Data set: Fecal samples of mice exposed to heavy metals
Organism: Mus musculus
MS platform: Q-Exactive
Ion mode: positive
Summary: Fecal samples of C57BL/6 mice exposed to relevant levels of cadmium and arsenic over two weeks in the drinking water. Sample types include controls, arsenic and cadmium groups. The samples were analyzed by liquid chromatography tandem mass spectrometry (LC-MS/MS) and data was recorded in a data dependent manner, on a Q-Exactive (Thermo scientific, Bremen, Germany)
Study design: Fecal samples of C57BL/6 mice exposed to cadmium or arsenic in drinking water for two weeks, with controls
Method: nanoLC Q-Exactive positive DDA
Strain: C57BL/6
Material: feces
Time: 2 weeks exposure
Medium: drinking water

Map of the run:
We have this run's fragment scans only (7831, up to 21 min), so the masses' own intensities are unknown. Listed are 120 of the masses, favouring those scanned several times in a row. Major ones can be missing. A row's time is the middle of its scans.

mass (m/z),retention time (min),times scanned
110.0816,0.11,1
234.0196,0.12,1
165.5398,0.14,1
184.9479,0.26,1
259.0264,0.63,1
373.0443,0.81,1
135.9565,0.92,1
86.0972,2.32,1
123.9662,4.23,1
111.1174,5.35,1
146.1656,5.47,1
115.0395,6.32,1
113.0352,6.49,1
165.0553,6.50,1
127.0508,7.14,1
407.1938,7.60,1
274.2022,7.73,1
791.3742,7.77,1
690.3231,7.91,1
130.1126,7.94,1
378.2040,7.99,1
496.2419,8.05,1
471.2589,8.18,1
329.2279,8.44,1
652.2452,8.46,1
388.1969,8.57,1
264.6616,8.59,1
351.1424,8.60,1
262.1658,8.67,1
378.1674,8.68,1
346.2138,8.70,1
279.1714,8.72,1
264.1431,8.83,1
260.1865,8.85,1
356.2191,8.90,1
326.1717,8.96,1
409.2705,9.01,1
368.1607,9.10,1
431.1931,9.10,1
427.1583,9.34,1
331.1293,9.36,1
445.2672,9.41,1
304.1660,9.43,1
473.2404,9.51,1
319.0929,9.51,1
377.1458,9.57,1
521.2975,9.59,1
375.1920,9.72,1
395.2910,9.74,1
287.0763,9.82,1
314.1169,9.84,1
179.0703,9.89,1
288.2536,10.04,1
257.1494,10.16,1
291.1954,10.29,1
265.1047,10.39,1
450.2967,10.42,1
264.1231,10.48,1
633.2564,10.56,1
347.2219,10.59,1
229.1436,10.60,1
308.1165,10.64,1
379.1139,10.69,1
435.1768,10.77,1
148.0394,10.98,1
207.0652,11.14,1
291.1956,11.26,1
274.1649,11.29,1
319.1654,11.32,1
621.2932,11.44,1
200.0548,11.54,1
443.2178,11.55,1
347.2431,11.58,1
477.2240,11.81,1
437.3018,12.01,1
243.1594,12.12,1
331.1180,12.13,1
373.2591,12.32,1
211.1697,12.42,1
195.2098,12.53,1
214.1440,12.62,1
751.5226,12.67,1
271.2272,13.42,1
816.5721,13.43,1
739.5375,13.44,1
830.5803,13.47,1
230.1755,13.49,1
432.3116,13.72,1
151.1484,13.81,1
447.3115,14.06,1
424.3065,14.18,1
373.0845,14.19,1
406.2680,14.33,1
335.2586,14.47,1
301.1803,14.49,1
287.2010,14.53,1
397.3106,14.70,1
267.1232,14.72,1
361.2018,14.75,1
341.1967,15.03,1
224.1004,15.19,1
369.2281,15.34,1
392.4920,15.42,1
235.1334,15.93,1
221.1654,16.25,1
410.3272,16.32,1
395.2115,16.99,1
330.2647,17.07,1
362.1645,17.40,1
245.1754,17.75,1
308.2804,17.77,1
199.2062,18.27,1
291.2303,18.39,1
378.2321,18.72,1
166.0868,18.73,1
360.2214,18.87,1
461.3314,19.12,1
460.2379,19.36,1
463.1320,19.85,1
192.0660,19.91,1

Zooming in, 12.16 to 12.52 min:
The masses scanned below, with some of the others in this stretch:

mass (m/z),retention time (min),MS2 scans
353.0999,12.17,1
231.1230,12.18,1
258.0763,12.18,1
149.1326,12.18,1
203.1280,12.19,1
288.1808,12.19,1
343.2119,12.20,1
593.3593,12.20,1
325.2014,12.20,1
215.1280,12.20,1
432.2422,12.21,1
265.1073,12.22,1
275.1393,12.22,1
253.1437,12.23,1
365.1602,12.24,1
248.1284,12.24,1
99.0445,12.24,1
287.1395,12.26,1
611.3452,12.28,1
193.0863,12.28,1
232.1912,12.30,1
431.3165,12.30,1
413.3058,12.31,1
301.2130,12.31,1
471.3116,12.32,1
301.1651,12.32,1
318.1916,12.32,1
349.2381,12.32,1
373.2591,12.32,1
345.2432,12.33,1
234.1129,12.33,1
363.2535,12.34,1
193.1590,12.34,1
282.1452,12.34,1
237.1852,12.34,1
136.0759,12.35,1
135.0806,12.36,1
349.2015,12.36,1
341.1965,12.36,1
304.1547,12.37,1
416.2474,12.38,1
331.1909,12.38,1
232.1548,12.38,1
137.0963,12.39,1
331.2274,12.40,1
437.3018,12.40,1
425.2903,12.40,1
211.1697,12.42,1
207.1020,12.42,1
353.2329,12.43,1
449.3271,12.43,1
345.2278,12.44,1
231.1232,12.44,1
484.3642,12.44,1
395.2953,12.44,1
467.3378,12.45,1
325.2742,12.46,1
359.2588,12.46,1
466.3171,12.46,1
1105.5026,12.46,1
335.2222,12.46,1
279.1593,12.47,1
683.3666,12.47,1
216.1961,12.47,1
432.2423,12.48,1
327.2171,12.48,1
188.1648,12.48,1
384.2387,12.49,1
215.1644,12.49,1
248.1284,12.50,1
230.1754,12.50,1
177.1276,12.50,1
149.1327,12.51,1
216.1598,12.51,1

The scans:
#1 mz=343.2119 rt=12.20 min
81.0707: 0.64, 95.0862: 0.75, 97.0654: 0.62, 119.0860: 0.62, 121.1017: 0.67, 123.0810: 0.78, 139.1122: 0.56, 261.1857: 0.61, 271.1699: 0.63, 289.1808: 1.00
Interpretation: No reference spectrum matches. Formula: undetermined. Losses from the precursor: 3 H2O to 289.1808. Small ions: 121.1017 C9H13+, 119.0860 C9H11+, 97.0654 C6H9O+, 95.0862 C7H11+, 81.0707 C6H9+.

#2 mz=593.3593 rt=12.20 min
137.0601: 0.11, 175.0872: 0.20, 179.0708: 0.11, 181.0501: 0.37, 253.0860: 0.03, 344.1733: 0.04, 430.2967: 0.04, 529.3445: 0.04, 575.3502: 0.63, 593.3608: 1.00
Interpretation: Ion C35H49N2O6+, likely [M+H]+ of C35H48N2O6; structure open.
Annotated peaks: m/z 137.0601 C8H9O2+ | m/z 175.0872 C10H11N2O+ | m/z 179.0708 C10H11O3+ | m/z 181.0501 C9H9O4+ | m/z 253.0860 C16H13O3+ | m/z 430.2967 C26H40NO4+ | m/z 529.3445 C34H45N2O3+ (loss of CH2O2 + H2O) | m/z 575.3502 C35H47N2O5+ (loss of H2O) | m/z 593.3608 C35H49N2O6+ precursor

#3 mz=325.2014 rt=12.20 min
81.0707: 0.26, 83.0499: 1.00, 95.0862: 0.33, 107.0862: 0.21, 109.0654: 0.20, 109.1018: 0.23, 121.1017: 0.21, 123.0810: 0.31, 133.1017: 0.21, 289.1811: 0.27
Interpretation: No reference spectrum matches. Formula: undetermined. Losses from the precursor: 2 H2O to 289.1811. Small ions: 133.1017 C10H13+, 121.1017 C9H13+, 109.1018 C8H13+, 109.0654 C7H9O+, 107.0862 C8H11+, 95.0862 C7H11+, 83.0499 C5H7O+, 81.0707 C6H9+.

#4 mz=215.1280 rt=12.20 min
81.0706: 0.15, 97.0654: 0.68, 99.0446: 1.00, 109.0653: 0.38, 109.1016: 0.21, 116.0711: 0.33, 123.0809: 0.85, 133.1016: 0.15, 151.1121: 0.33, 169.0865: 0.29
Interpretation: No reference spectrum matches. Formula: undetermined. Losses from the precursor: C2H6O to 169.0865, CH2O2 + H2O to 151.1121. Small ions: 109.1016 C8H13+, 99.0446 C5H7O2+, 97.0654 C6H9O+, 81.0706 C6H9+.

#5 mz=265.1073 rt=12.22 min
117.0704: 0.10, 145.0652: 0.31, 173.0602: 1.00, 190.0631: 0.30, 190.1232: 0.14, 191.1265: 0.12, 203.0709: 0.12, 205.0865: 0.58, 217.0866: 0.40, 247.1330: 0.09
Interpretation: Ion formula C14H17O5+; adduct and structure open.
Annotated peaks: m/z 117.0704 C9H9+ | m/z 145.0652 C10H9O+ | m/z 173.0602 C11H9O2+ (loss of C3H8O3) | m/z 190.0631 C11H10O3+• | m/z 203.0709 C12H11O3+ (loss of C2H6O2) | m/z 205.0865 C12H13O3+ (loss of C2H4O2) | m/z 217.0866 C13H13O3+ (loss of CH4O2)

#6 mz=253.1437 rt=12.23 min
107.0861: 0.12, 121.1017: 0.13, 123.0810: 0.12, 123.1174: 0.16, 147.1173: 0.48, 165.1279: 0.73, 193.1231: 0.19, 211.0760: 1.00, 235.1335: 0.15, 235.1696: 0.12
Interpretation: Ion formula C14H21O4+; adduct and structure open.
Annotated peaks: m/z 107.0861 C8H11+ | m/z 121.1017 C9H13+ | m/z 123.0810 C8H11O+ | m/z 123.1174 C9H15+ | m/z 147.1173 C11H15+ | m/z 165.1279 C11H17O+ (loss of C3H4O3) | m/z 193.1231 C12H17O2+ (loss of C2H4O2) | m/z 235.1335 C14H19O3+ (loss of H2O)

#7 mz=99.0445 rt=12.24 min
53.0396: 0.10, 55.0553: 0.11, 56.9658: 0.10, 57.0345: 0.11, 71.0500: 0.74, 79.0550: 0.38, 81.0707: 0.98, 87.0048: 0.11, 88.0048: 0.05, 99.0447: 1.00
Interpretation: Best ion formula, uncertain: C5H7O2+.

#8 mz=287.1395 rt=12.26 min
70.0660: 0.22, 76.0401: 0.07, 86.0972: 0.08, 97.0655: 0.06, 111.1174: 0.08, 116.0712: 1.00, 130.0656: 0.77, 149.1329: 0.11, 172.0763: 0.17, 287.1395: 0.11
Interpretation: Tentatively 1-[3-(1H-indol-3-yl)propanoyl]pyrrolidine-2-carboxylic acid, O=C(O)C1CCCN1C(=O)CCc1c[nH]c2ccccc12 (C16H18N2O3, [M+H]+).
Annotated peaks: m/z 70.0660 C4H8N+ | m/z 76.0401 C2H6NO2+ | m/z 86.0972 C5H12N+ | m/z 97.0655 C6H9O+ | m/z 111.1174 C8H15+ | m/z 116.0712 C5H10NO2+ | m/z 130.0656 C9H8N+ | m/z 172.0763 C11H10NO+ | m/z 287.1395 C16H19N2O3+ precursor
Possible structures for C16H18N2O3 [M+H]+ (probability): 0.60 1-[3-(1H-indol-3-yl)propanoyl]pyrrolidine-2-carboxylic acid, O=C(O)C1CCCN1C(=O)CCc1c[nH]c2ccccc12 | 0.40 none of these

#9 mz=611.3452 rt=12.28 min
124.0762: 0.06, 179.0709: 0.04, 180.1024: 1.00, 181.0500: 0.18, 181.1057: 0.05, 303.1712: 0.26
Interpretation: Best ion formula, uncertain: C33H47N4O7+. Class: Tetrapyrroles and derivatives.
Annotated peaks: m/z 124.0762 C7H10NO+ | m/z 179.0709 C10H11O3+ | m/z 180.1024 C10H14NO2+ | m/z 181.0500 C9H9O4+ | m/z 303.1712 C17H23N2O3+

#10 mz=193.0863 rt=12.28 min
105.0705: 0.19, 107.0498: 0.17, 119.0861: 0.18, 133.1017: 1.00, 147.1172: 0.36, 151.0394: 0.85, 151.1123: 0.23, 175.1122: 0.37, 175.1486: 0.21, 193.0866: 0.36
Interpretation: Ion formula C11H13O3+; adduct and structure open.
Annotated peaks: m/z 105.0705 C8H9+ (loss of C3H4O3) | m/z 107.0498 C7H7O+ (loss of C4H6O2) | m/z 119.0861 C9H11+ (loss of C2H2O3) | m/z 151.0394 C8H7O3+ (loss of C3H6) | m/z 193.0866 C11H13O3+ precursor

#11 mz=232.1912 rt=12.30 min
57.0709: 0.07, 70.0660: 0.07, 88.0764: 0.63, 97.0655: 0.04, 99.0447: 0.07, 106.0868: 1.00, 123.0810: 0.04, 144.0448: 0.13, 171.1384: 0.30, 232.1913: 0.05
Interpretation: Likely N,N-bis(2-hydroxyethyl)octanamide, CCCCCCCC(=O)N(CCO)CCO (C12H25NO3, [M+H]+).
Annotated peaks: m/z 57.0709 C4H9+ (*CCCC) | m/z 70.0660 C4H8N+ | m/z 88.0764 C4H10NO+ | m/z 97.0655 C6H9O+ | m/z 99.0447 C5H7O2+ | m/z 106.0868 C4H12NO2+ (*N(CCO)CCO) | m/z 123.0810 C8H11O+ | m/z 171.1384 C10H19O2+ (loss of C2H7NO) | m/z 232.1913 C12H26NO3+ precursor
Possible structures for C12H25NO3 [M+H]+ (probability): 0.77 N,N-bis(2-hydroxyethyl)octanamide, CCCCCCCC(=O)N(CCO)CCO | 0.23 none of these

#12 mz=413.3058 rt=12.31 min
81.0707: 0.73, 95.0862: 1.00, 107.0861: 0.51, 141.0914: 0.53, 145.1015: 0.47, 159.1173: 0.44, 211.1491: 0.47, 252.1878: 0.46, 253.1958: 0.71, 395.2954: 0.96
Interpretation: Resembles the [M+H-H2O]+ spectrum of 9-acetyl-17-hydroxy-10,14-dimethyl-20-oxahexacyclo[11.9.0.0<2,10>.0<4,9>.0<14, 19>.0<19,21>]docosane (CC(=O)C12CCCCC1CC1C3CC4OC45CC(O)CCC5(C)C3CCC12C, m/z 369.2788); the precursor differs by +C2H4O. That gives C27H41O3+. The scaffold is a hypothesis.
Annotated peaks: m/z 81.0707 C6H9+ | m/z 95.0862 C7H11+ | m/z 107.0861 C8H11+ | m/z 145.1015 C11H13+ | m/z 159.1173 C12H15+ | m/z 211.1491 C16H19+ | m/z 395.2954 C27H39O2+ (loss of H2O)

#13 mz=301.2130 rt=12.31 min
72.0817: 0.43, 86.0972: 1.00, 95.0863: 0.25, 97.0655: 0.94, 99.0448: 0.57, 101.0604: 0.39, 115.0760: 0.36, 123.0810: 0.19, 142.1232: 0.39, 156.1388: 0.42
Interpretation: Ion C15H29N2O4+, likely [M+H]+ of C15H28N2O4; structure open.
Annotated peaks: m/z 72.0817 C4H10N+ | m/z 86.0972 C5H12N+ | m/z 95.0863 C7H11+ | m/z 97.0655 C6H9O+ | m/z 99.0448 C5H7O2+ | m/z 101.0604 C5H9O2+ | m/z 115.0760 C6H11O2+ | m/z 123.0810 C8H11O+ | m/z 142.1232 C8H16NO+ | m/z 156.1388 C9H18NO+
Possible structures for C15H28N2O4 [M+H]+ (probability): 0.05 CCCC(=O)NC(C(=O)NC(C(=O)O)C(C)C)C(C)CC | 0.05 CCCC(=O)NC(C(=O)NC(C(=O)O)C(C)CC)C(C)C | 0.90 none of these

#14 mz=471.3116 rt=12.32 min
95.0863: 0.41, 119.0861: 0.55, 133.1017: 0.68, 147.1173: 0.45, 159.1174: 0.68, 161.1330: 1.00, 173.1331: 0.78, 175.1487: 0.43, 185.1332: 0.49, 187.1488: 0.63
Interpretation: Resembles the [M+H-H2O]+ spectrum of Arjungenin (CC1(C)CCC2(C(=O)O)CCC3(C)C(=CCC4C5(C)CC(O)C(O)C(C)(CO)C5CCC43C)C2C1O, m/z 487.3418); the precursor differs by -CH4. That gives C29H43O5+. The formula is firmer than the structure.
Annotated peaks: m/z 95.0863 C7H11+ | m/z 119.0861 C9H11+ | m/z 133.1017 C10H13+ | m/z 147.1173 C11H15+ | m/z 159.1174 C12H15+ | m/z 161.1330 C12H17+ | m/z 173.1331 C13H17+ | m/z 175.1487 C13H19+ | m/z 185.1332 C14H17+ | m/z 187.1488 C14H19+

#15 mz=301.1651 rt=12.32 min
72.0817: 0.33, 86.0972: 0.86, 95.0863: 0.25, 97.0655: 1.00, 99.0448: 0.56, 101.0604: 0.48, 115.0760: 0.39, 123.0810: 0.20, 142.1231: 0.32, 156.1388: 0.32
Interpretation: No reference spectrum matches. Formula: undetermined. Small ions: 115.0760 C6H11O2+, 101.0604 C5H9O2+, 99.0448 C5H7O2+, 97.0655 C6H9O+, 95.0863 C7H11+, 86.0972 C5H12N+, 72.0817 C4H10N+.

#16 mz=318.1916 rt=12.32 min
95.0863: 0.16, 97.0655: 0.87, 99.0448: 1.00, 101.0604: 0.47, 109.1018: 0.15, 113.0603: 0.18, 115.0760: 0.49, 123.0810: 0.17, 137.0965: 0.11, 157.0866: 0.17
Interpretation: Ion C15H28NO6+, likely [M+NH4]+ of C15H24O6; structure open.
Annotated peaks: m/z 95.0863 C7H11+ | m/z 97.0655 C6H9O+ | m/z 99.0448 C5H7O2+ | m/z 101.0604 C5H9O2+ | m/z 109.1018 C8H13+ | m/z 113.0603 C6H9O2+ | m/z 115.0760 C6H11O2+ | m/z 123.0810 C8H11O+ | m/z 137.0965 C9H13O+ | m/z 157.0866 C8H13O3+
Possible structures for C15H24O6 [M+NH4]+ (probability): 0.11 CC=COC1C(C2COC(C)(C)O2)OC2OC(C)(C)OC21 | 0.89 none of these

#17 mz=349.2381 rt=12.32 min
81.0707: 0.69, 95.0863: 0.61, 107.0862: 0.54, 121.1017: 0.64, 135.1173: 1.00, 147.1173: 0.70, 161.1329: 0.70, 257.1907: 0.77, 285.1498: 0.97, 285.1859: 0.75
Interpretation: Ion formula C21H33O4+; adduct and structure open.
Annotated peaks: m/z 81.0707 C6H9+ | m/z 95.0863 C7H11+ | m/z 107.0862 C8H11+ | m/z 121.1017 C9H13+ | m/z 135.1173 C10H15+ | m/z 147.1173 C11H15+ | m/z 161.1329 C12H17+ | m/z 257.1907 C18H25O+ (loss of C3H8O3) | m/z 285.1859 C19H25O2+

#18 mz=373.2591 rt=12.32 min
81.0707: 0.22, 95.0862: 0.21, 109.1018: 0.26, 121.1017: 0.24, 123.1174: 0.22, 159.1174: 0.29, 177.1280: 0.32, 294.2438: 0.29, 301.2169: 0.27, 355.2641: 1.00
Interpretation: Ion formula C20H37O6+; adduct and structure open. Another ion of the same compound would help confirm this.
Annotated peaks: m/z 81.0707 C6H9+ | m/z 95.0862 C7H11+ | m/z 109.1018 C8H13+ | m/z 121.1017 C9H13+ | m/z 123.1174 C9H15+ | m/z 159.1174 C12H15+ | m/z 177.1280 C12H17O+ | m/z 301.2169 C20H29O2+

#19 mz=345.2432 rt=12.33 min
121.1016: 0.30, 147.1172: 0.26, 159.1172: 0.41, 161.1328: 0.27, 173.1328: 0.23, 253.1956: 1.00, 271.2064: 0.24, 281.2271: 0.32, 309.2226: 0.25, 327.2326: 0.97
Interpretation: Ion formula C22H33O3+; adduct and structure open.
Annotated peaks: m/z 121.1016 C9H13+ | m/z 147.1172 C11H15+ | m/z 159.1172 C12H15+ | m/z 161.1328 C12H17+ | m/z 173.1328 C13H17+ | m/z 253.1956 C19H25+ (loss of C3H8O3) | m/z 271.2064 C19H27O+ (loss of C3H6O2) | m/z 281.2271 C21H29+ (loss of CH2O2 + H2O) | m/z 309.2226 C22H29O+ (loss of 2 H2O) | m/z 327.2326 C22H31O2+ (loss of H2O)
Possible structures (probability): 0.17 Dinorhyocholic acid, CC(C(=O)O)C1CCC2C3C(O)C(O)C4CC(O)CCC4(C)C3CCC12C as [M+H-2H2O]+ | 0.09 CC1C(=O)OC2CC3C4CCC5CC6OC6CC5(C)C4CCC3(C)C21 as [M+H]+ | 0.07 CC1C(=O)OC2CC3C4CCC5CC(O)C(O)CC5(C)C4CCC3(C)C21 as [M+H-H2O]+ | 0.04 CC(C(=O)O)C1CCC2C3CC(=O)C45CC4CCC5(C)C3CCC12C as [M+H]+ | 0.04 CC1C(=O)OC2CC3C4CCC5CC(=O)CCC5(C)C4CCC3(C)C21 as [M+H]+ | 0.59 none of these

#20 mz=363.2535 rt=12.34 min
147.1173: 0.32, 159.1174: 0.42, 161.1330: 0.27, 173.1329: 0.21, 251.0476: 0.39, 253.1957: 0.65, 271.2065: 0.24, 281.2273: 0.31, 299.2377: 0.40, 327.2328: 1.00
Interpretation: Ion C22H35O4+, likely [M+H]+ of C22H34O4; structure open.
Annotated peaks: m/z 147.1173 C11H15+ | m/z 159.1174 C12H15+ | m/z 161.1330 C12H17+ | m/z 173.1329 C13H17+ | m/z 253.1957 C19H25+ | m/z 271.2065 C19H27O+ (loss of C3H8O3) | m/z 281.2273 C21H29+ | m/z 299.2377 C21H31O+ (loss of CH2O2 + H2O) | m/z 327.2328 C22H31O2+ (loss of 2 H2O)
Possible structures (probability): 0.12 Dinorhyocholic acid, CC(C(=O)O)C1CCC2C3C(O)C(O)C4CC(O)CCC4(C)C3CCC12C as [M+H-H2O]+ | 0.09 CC1C(=O)OC2CC3C4CCC5CC(O)C(O)CC5(C)C4CCC3(C)C21 as [M+H]+ | 0.08 CC(C(=O)O)C1CCC2C3CCC4CC(O)CCC4(C)C3C(=O)CC12C as [M+H]+ | 0.07 Dinoravicholic acid, CC(C(=O)O)C1C(O)CC2C3C(O)CC4CC(O)CCC4(C)C3CCC21C as [M+H-H2O]+ | 0.64 none of these

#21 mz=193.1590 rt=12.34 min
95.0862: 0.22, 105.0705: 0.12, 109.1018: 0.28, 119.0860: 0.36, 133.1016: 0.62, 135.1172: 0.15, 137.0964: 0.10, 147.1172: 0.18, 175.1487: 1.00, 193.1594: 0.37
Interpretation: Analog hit: b-Caryophyllene oxide | C=C1CCC2OC2(C)CCC2C1CC2(C)C | [M+H]+ | delta -28.0313 | -C2H4. Formula C13H20O, [M+H]+. The formula is firmer than the structure.
Annotated peaks: m/z 95.0862 C7H11+ (loss of C6H10O) | m/z 105.0705 C8H9+ (loss of C5H12O) | m/z 109.1018 C8H13+ (loss of C5H8O) | m/z 119.0860 C9H11+ (loss of C4H10O) | m/z 133.1016 C10H13+ (loss of C3H8O) | m/z 135.1172 C10H15+ (loss of C3H6O) | m/z 137.0964 C9H13O+ (loss of C4H8) | m/z 147.1172 C11H15+ (loss of C2H6O) | m/z 175.1487 C13H19+ (loss of H2O) | m/z 193.1594 C13H21O+ precursor

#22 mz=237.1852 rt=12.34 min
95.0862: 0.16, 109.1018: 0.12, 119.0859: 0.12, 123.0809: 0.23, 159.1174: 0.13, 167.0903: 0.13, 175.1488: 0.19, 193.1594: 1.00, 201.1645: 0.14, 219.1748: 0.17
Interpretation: Ion C15H25O2+, likely [M+H]+ of C15H24O2; structure open.
Annotated peaks: m/z 95.0862 C7H11+ | m/z 109.1018 C8H13+ | m/z 119.0859 C9H11+ | m/z 123.0809 C8H11O+ | m/z 159.1174 C12H15+ | m/z 175.1488 C13H19+ (loss of C2H6O2) | m/z 193.1594 C13H21O+ (loss of C2H4O) | m/z 201.1645 C15H21+ (loss of 2 H2O) | m/z 219.1748 C15H23O+ (loss of H2O)

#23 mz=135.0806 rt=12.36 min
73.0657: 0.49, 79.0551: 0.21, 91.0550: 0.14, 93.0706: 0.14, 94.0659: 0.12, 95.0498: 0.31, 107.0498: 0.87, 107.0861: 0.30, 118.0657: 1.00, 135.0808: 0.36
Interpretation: Ion formula C9H11O+; adduct and structure open. Possibly formed in the source.
Annotated peaks: m/z 79.0551 C6H7+ (loss of C3H4O) | m/z 91.0550 C7H7+ (loss of C2H4O) | m/z 93.0706 C7H9+ (loss of C2H2O) | m/z 95.0498 C6H7O+ (loss of C3H4) | m/z 107.0498 C7H7O+ (loss of C2H4) | m/z 107.0861 C8H11+ (loss of CO) | m/z 135.0808 C9H11O+ precursor

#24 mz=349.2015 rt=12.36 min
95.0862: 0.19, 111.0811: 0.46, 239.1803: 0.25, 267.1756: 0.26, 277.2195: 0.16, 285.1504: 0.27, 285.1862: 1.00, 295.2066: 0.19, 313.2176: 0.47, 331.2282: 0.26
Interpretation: Ion C20H29O5+, likely [M+H]+ of C20H28O5; structure open.
Annotated peaks: m/z 95.0862 C7H11+ | m/z 111.0811 C7H11O+ | m/z 239.1803 C18H23+ | m/z 267.1756 C19H23O+ | m/z 285.1504 C18H21O3+ | m/z 285.1862 C19H25O2+ (loss of CH2O2 + H2O)

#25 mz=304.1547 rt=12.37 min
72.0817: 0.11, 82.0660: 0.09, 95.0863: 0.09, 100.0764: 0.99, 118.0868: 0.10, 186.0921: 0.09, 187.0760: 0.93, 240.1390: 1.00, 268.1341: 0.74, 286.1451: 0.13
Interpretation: Ion formula C17H22NO4+; adduct and structure open.
Annotated peaks: m/z 72.0817 C4H10N+ | m/z 82.0660 C5H8N+ | m/z 95.0863 C7H11+ | m/z 100.0764 C5H10NO+ | m/z 118.0868 C5H12NO2+ | m/z 186.0921 C12H12NO+ | m/z 187.0760 C12H11O2+ | m/z 240.1390 C16H18NO+ (loss of CH2O2 + H2O) | m/z 268.1341 C17H18NO2+ (loss of 2 H2O) | m/z 286.1451 C17H20NO3+ (loss of H2O)

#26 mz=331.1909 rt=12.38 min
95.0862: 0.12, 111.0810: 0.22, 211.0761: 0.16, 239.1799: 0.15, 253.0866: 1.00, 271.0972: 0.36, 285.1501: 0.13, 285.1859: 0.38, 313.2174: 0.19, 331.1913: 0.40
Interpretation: Elutes with scan 24, and the two masses fit one molecule, C20H28O5, as [M+H]+ there and [M+H-H2O]+ here. The ion is then C20H27O4+.

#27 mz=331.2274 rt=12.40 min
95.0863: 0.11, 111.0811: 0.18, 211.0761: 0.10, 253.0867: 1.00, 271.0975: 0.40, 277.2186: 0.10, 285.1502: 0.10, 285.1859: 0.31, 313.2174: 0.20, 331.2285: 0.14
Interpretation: Ion C21H31O3+, likely [M+H]+ of C21H30O3; structure open. Much of the strong signal is not assigned to this ion.

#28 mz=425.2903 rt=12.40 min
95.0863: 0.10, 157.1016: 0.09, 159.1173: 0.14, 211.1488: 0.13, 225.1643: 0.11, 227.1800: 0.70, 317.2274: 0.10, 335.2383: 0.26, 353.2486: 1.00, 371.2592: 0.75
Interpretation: Ion C24H41O6+, likely [M+H]+ of C24H40O6; structure open.
Annotated peaks: m/z 95.0863 C7H11+ | m/z 157.1016 C12H13+ | m/z 159.1173 C12H15+ | m/z 211.1488 C16H19+ | m/z 225.1643 C17H21+ | m/z 227.1800 C17H23+ | m/z 335.2383 C24H31O+ | m/z 353.2486 C24H33O2+ | m/z 371.2592 C24H35O3+ (loss of 3 H2O)
Possible structures for C24H40O6 [M+H]+ (probability): 0.17 CC(CCC(=O)O)C1CCC2C3C(O)C(O)C4CC(O)CCC4(C)C3CC(O)C12C | 0.12 CC(CCC(=O)O)C1(O)CCC2C3C(O)CC4CC(O)CCC4(C)C3CC(O)C21C | 0.08 CC(CCC(=O)O)C1C(O)CC2C3C(O)CC4CC(O)CCC4(C)C3CC(O)C21C | 0.08 1beta-Hydroxycholic acid, CC(CCC(=O)O)C1CCC2C3C(O)CC4CC(O)CC(O)C4(C)C3CC(O)C12C | 0.55 none of these

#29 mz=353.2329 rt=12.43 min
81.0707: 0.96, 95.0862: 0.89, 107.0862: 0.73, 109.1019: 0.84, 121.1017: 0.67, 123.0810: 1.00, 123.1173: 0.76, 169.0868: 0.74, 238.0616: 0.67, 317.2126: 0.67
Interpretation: Ion C20H33O5+, likely [M+H]+ of C20H32O5; structure open.
Annotated peaks: m/z 81.0707 C6H9+ | m/z 95.0862 C7H11+ | m/z 107.0862 C8H11+ | m/z 109.1019 C8H13+ | m/z 121.1017 C9H13+ | m/z 123.0810 C8H11O+ | m/z 123.1173 C9H15+ | m/z 169.0868 C9H13O3+ | m/z 317.2126 C20H29O3+ (loss of 2 H2O)

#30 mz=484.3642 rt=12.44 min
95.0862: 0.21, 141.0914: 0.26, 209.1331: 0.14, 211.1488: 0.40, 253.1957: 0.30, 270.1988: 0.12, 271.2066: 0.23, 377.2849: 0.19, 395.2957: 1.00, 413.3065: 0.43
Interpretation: Ion C27H50NO6+, likely [M+NH4]+ of C27H46O6; structure open. Class: Steroids and steroid derivatives.
Annotated peaks: m/z 95.0862 C7H11+ | m/z 141.0914 C8H13O2+ | m/z 209.1331 C16H17+ | m/z 211.1488 C16H19+ | m/z 253.1957 C19H25+ | m/z 395.2957 C27H39O2+ | m/z 413.3065 C27H41O3+
Possible structures for C27H46O6 [M+NH4]+ (probability): 0.18 CC(CCCC(C)C1C(O)CC2C3C(O)CC4CC(O)CCC4(C)C3CC(O)C21C)C(=O)O | 0.08 CC(CCCC(C)C1CCC2C3C(O)CC4CC(O)C(O)CC4(C)C3CC(O)C12C)C(=O)O | 0.04 CC(CCCC(C)C1CCC2C3C(O)C(O)C4CC(O)CCC4(C)C3CC(O)C12C)C(=O)O | 0.03 CC(CCC(O)C(C)C1CCC2C3C(O)CC4CC(O)CCC4(C)C3CC(O)C12C)C(=O)O | 0.67 none of these

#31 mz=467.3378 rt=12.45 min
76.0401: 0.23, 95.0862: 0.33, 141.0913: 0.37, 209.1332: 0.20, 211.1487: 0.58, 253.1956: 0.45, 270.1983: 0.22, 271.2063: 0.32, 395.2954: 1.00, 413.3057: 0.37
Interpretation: Appears at about the same time as scan 30, and together they fit one molecule, C27H46O6, as [M+NH4]+ there and [M+H]+ here. The ion is then C27H47O6+.
Annotated peaks: m/z 95.0862 C7H11+ | m/z 141.0913 C8H13O2+ | m/z 209.1332 C16H17+ | m/z 211.1487 C16H19+ | m/z 253.1956 C19H25+ | m/z 395.2954 C27H39O2+ | m/z 413.3057 C27H41O3+ (loss of 3 H2O)
Possible structures for C27H46O6 [M+H]+ (probability): 0.12 CC(CCCC(C)C1C(O)CC2C3C(O)CC4CC(O)CCC4(C)C3CC(O)C21C)C(=O)O | 0.07 CC(CCC(O)C(C)C1C(O)CC2C3C(O)CC4CC(O)CCC4(C)C3CCC21C)C(=O)O | 0.04 CC(CCC(O)C(C)C1CCC2C3C(O)CC4CC(O)CCC4(C)C3CC(O)C12C)C(=O)O | 0.77 none of these

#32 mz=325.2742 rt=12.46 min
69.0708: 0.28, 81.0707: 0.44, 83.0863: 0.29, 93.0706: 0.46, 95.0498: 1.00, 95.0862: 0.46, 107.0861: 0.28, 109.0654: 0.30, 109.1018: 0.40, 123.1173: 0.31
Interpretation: Level 3: related to FA 20:2, with +O (+15.9949 Da). Likely C20H36O3, observed as [M+H]+. The scaffold is a hypothesis.
Annotated peaks: m/z 81.0707 C6H9+ | m/z 83.0863 C6H11+ | m/z 93.0706 C7H9+ | m/z 95.0498 C6H7O+ | m/z 95.0862 C7H11+ | m/z 107.0861 C8H11+ | m/z 109.0654 C7H9O+ | m/z 109.1018 C8H13+ | m/z 123.1173 C9H15+

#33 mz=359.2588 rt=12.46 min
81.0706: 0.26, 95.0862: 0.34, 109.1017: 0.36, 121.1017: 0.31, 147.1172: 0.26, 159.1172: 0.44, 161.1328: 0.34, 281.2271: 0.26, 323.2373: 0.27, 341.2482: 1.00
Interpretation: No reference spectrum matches. Formula: undetermined. Losses from the precursor: H2O to 341.2482, 2 H2O to 323.2373. Small ions: 161.1328 C12H17+, 159.1172 C12H15+, 147.1172 C11H15+, 121.1017 C9H13+, 109.1017 C8H13+, 95.0862 C7H11+, 81.0706 C6H9+.

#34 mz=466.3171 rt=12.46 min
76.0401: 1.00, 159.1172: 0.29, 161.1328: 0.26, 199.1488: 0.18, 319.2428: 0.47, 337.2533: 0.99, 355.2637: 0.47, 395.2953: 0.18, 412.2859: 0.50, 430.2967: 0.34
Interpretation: Tentatively glycohyocholic acid, CC(CCC(=O)NCC(=O)O)C1CCC2C3C(O)C(O)C4CC(O)CCC4(C)C3CCC12C (C26H43NO6, [M+H]+). Class: Steroids and steroid derivatives.
Annotated peaks: m/z 76.0401 C2H6NO2+ | m/z 159.1172 C12H15+ | m/z 161.1328 C12H17+ | m/z 199.1488 C15H19+ | m/z 319.2428 C24H31+ | m/z 337.2533 C24H33O+ | m/z 355.2637 C24H35O2+ | m/z 412.2859 C26H38NO3+ (loss of 3 H2O) | m/z 430.2967 C26H40NO4+ (loss of 2 H2O)
Possible structures for C26H43NO6 [M+H]+ (probability): 0.68 glycohyocholic acid, CC(CCC(=O)NCC(=O)O)C1CCC2C3C(O)C(O)C4CC(O)CCC4(C)C3CCC12C | 0.32 none of these

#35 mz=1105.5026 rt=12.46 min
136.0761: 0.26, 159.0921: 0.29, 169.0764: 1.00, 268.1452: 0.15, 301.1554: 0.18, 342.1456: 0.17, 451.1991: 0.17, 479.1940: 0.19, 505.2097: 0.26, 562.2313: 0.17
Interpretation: Level 4: C56H68N10O14 | [M+H]+.
Annotated peaks: m/z 136.0761 C8H10NO+ | m/z 159.0921 C10H11N2+ | m/z 169.0764 C11H9N2+ | m/z 268.1452 C16H18N3O+ | m/z 301.1554 C17H21N2O3+

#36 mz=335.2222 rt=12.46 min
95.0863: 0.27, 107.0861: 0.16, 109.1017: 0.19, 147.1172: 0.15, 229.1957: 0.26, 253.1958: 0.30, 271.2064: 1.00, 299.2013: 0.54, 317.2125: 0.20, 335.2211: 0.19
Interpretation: Ion C20H31O4+, likely [M+H]+ of C20H30O4; structure open.
Annotated peaks: m/z 95.0863 C7H11+ | m/z 107.0861 C8H11+ | m/z 109.1017 C8H13+ | m/z 147.1172 C11H15+ | m/z 229.1957 C17H25+ | m/z 253.1958 C19H25+ | m/z 271.2064 C19H27O+ (loss of CH2O2 + H2O) | m/z 299.2013 C20H27O2+ (loss of 2 H2O) | m/z 317.2125 C20H29O3+ (loss of H2O) | m/z 335.2211 C20H31O4+ precursor
Possible structures for C20H30O4 [M+H]+ (probability): 0.17 C=CC1(C)CC(O)C2(CCC3C(C)(C(=O)O)CCCC3(C)C2=O)C1 | 0.83 none of these

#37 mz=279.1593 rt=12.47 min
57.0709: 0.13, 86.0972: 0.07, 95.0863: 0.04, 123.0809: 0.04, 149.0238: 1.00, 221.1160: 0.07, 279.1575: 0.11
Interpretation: Ion C16H23O4+, likely [M+H]+ of C16H22O4; structure open.
Annotated peaks: m/z 57.0709 C4H9+ | m/z 95.0863 C7H11+ | m/z 123.0809 C8H11O+ | m/z 149.0238 C8H5O3+ | m/z 279.1575 C16H23O4+ precursor

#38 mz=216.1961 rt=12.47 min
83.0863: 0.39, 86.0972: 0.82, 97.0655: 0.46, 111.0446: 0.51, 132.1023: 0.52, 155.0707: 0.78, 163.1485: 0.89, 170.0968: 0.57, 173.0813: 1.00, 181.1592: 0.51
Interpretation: Ion formula C12H26NO2+; adduct and structure open.
Annotated peaks: m/z 83.0863 C6H11+ | m/z 97.0655 C6H9O+ | m/z 163.1485 C12H19+ (loss of 2 H2O + NH3) | m/z 181.1592 C12H21O+ (loss of H2O + NH3)

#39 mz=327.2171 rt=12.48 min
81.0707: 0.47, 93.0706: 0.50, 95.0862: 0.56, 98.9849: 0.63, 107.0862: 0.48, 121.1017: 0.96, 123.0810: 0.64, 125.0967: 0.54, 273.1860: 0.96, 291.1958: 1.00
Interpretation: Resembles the [M+H-2H2O]+ spectrum of FA 18:2;O3 (m/z 293.2111); the precursor differs by +H2O2. That gives C18H31O5+. The formula is firmer than the structure.
Annotated peaks: m/z 81.0707 C6H9+ | m/z 93.0706 C7H9+ | m/z 95.0862 C7H11+ | m/z 107.0862 C8H11+ | m/z 121.1017 C9H13+ | m/z 123.0810 C8H11O+ | m/z 125.0967 C8H13O+ | m/z 273.1860 C18H25O2+ (loss of 3 H2O) | m/z 291.1958 C18H27O3+ (loss of 2 H2O)

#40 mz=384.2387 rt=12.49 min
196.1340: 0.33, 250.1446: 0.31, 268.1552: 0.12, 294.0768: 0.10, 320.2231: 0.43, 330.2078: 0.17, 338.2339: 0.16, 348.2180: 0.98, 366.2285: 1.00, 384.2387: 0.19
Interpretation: Ion formula C20H34NO6+; adduct and structure open.
Annotated peaks: m/z 196.1340 C11H18NO2+ | m/z 250.1446 C14H20NO3+ | m/z 268.1552 C14H22NO4+ | m/z 320.2231 C19H30NO3+ (loss of CH2O2 + H2O) | m/z 330.2078 C20H28NO3+ (loss of 3 H2O) | m/z 338.2339 C19H32NO4+ (loss of CH2O2) | m/z 348.2180 C20H30NO4+ (loss of 2 H2O) | m/z 366.2285 C20H32NO5+ (loss of H2O) | m/z 384.2387 C20H34NO6+ precursor

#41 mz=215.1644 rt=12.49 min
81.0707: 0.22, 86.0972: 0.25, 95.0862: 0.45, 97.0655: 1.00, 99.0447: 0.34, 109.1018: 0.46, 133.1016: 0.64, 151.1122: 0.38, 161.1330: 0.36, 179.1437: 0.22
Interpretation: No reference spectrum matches. Formula: undetermined. Losses from the precursor: 2 H2O to 179.1437, 3 H2O to 161.1330. Small ions: 109.1018 C8H13+, 99.0447 C5H7O2+, 97.0655 C6H9O+, 95.0862 C7H11+, 81.0707 C6H9+.

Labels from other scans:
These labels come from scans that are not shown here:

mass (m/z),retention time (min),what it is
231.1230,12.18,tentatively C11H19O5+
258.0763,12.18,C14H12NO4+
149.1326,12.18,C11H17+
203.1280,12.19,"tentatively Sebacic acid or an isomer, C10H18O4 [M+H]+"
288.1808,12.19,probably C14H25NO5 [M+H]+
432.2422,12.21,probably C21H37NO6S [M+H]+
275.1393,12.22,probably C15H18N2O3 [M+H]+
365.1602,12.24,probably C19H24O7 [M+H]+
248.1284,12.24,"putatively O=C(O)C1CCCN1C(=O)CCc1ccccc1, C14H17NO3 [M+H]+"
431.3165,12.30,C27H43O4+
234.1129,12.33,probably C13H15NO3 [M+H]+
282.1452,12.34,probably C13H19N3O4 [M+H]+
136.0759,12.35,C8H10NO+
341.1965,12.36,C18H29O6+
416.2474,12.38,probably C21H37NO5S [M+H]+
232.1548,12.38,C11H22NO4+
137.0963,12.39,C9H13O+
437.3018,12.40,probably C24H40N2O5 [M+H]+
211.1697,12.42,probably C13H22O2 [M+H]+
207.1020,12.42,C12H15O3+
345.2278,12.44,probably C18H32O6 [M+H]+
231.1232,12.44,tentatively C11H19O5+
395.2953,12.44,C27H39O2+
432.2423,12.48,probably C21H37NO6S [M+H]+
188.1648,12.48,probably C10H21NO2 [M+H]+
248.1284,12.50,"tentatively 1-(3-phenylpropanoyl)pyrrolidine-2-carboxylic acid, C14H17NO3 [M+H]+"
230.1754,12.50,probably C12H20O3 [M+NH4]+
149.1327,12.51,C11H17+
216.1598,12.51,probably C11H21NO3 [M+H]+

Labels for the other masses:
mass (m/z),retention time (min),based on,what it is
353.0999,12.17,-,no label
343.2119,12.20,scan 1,no label
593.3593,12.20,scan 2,probably C35H48N2O6 [M+H]+
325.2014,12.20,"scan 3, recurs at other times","no label (perhaps background, or a peak's tail)"
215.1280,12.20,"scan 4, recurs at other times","no label (perhaps background, or a peak's tail)"
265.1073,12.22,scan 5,C14H17O5+
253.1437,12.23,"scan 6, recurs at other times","C14H21O4+ (perhaps background, or a peak's tail)"
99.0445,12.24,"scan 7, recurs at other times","tentatively C5H7O2+ (perhaps background, or a peak's tail)"
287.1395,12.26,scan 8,"tentatively 1-[3-(1H-indol-3-yl)propanoyl]pyrrolidine-2-carboxylic acid, C16H18N2O3 [M+H]+"
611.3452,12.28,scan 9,tentatively C33H47N4O7+
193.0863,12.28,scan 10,C11H13O3+
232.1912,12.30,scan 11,"likely N,N-bis(2-hydroxyethyl)octanamide, C12H25NO3 [M+H]+, usually a lab contaminant"
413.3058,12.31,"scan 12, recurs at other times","C27H41O3+ (perhaps background, or a peak's tail)"
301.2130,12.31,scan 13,probably C15H28N2O4 [M+H]+
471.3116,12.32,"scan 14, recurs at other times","C29H43O5+ (perhaps background, or a peak's tail)"
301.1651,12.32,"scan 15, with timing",probably [M+H]+ of the molecule that gives 318.1916 (C15H24O6)
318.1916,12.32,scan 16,probably C15H24O6 [M+NH4]+
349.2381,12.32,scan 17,C21H33O4+
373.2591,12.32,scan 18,probably C20H37O6+
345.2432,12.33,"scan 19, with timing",probably [M+H-H2O]+ of the molecule that gives 363.2535 (C22H34O4)
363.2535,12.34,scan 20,probably C22H34O4 [M+H]+
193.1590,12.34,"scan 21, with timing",probably [M+H-H2O]+ of the molecule that gives 211.1697 (C13H22O2)
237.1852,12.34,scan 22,probably C15H24O2 [M+H]+
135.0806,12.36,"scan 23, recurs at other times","C9H11O+ (perhaps background, or a peak's tail)"
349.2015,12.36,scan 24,probably C20H28O5 [M+H]+
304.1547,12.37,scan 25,C17H22NO4+
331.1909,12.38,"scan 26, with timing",probably [M+H-H2O]+ of the molecule that gives 349.2015 (C20H28O5)
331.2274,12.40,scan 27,probably C21H30O3 [M+H]+ (the spectrum may be mixed)
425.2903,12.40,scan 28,probably C24H40O6 [M+H]+
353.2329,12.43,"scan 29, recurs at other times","probably C20H32O5 [M+H]+ (perhaps background, or a peak's tail)"
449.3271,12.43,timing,probably [M+H-H2O]+ of the molecule that gives 467.3378 (C27H46O6)
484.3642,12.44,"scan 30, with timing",probably [M+NH4]+ of the molecule that gives 467.3378 (C27H46O6)
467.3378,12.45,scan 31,probably C27H46O6 [M+H]+
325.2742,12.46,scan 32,probably C20H36O3 [M+H]+
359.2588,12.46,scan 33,no label
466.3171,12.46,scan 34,"tentatively glycohyocholic acid, C26H43NO6 [M+H]+"
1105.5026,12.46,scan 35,probably C56H68N10O14 [M+H]+
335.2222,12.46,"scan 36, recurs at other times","probably C20H30O4 [M+H]+ (perhaps background, or a peak's tail)"
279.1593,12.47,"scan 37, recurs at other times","probably C16H22O4 [M+H]+ (perhaps background, or a peak's tail)"
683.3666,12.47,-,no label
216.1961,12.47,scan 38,C12H26NO2+
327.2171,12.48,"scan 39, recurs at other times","C18H31O5+ (perhaps background, or a peak's tail)"
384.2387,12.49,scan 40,C20H34NO6+
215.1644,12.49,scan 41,no label
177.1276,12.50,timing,probably [M+H-2H2O]+ of the molecule that gives 230.1754 (C12H20O3)

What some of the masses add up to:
- At 12.32 min, 2 masses probably come from one molecule, C15H24O6: 318.1916 [M+NH4]+ and 301.1651 [M+H]+.
- At 12.34 min, 2 masses probably come from one molecule, C22H34O4: 363.2535 [M+H]+ and 345.2432 [M+H-H2O]+.
- At 12.36 min, 2 masses probably come from one molecule, C20H28O5: 349.2015 [M+H]+ and 331.1909 [M+H-H2O]+.
- At 12.42 min, 2 masses probably come from one molecule, C13H22O2: 211.1697 [M+H]+ and 193.1590 [M+H-H2O]+.
- At 12.45 min, 3 masses probably come from one molecule, C27H46O6: 467.3378 [M+H]+, 484.3642 [M+NH4]+ and 449.3271 [M+H-H2O]+.
- At 12.50 min, 2 masses probably come from one molecule, C12H20O3: 230.1754 [M+NH4]+ and 177.1276 [M+H-2H2O]+.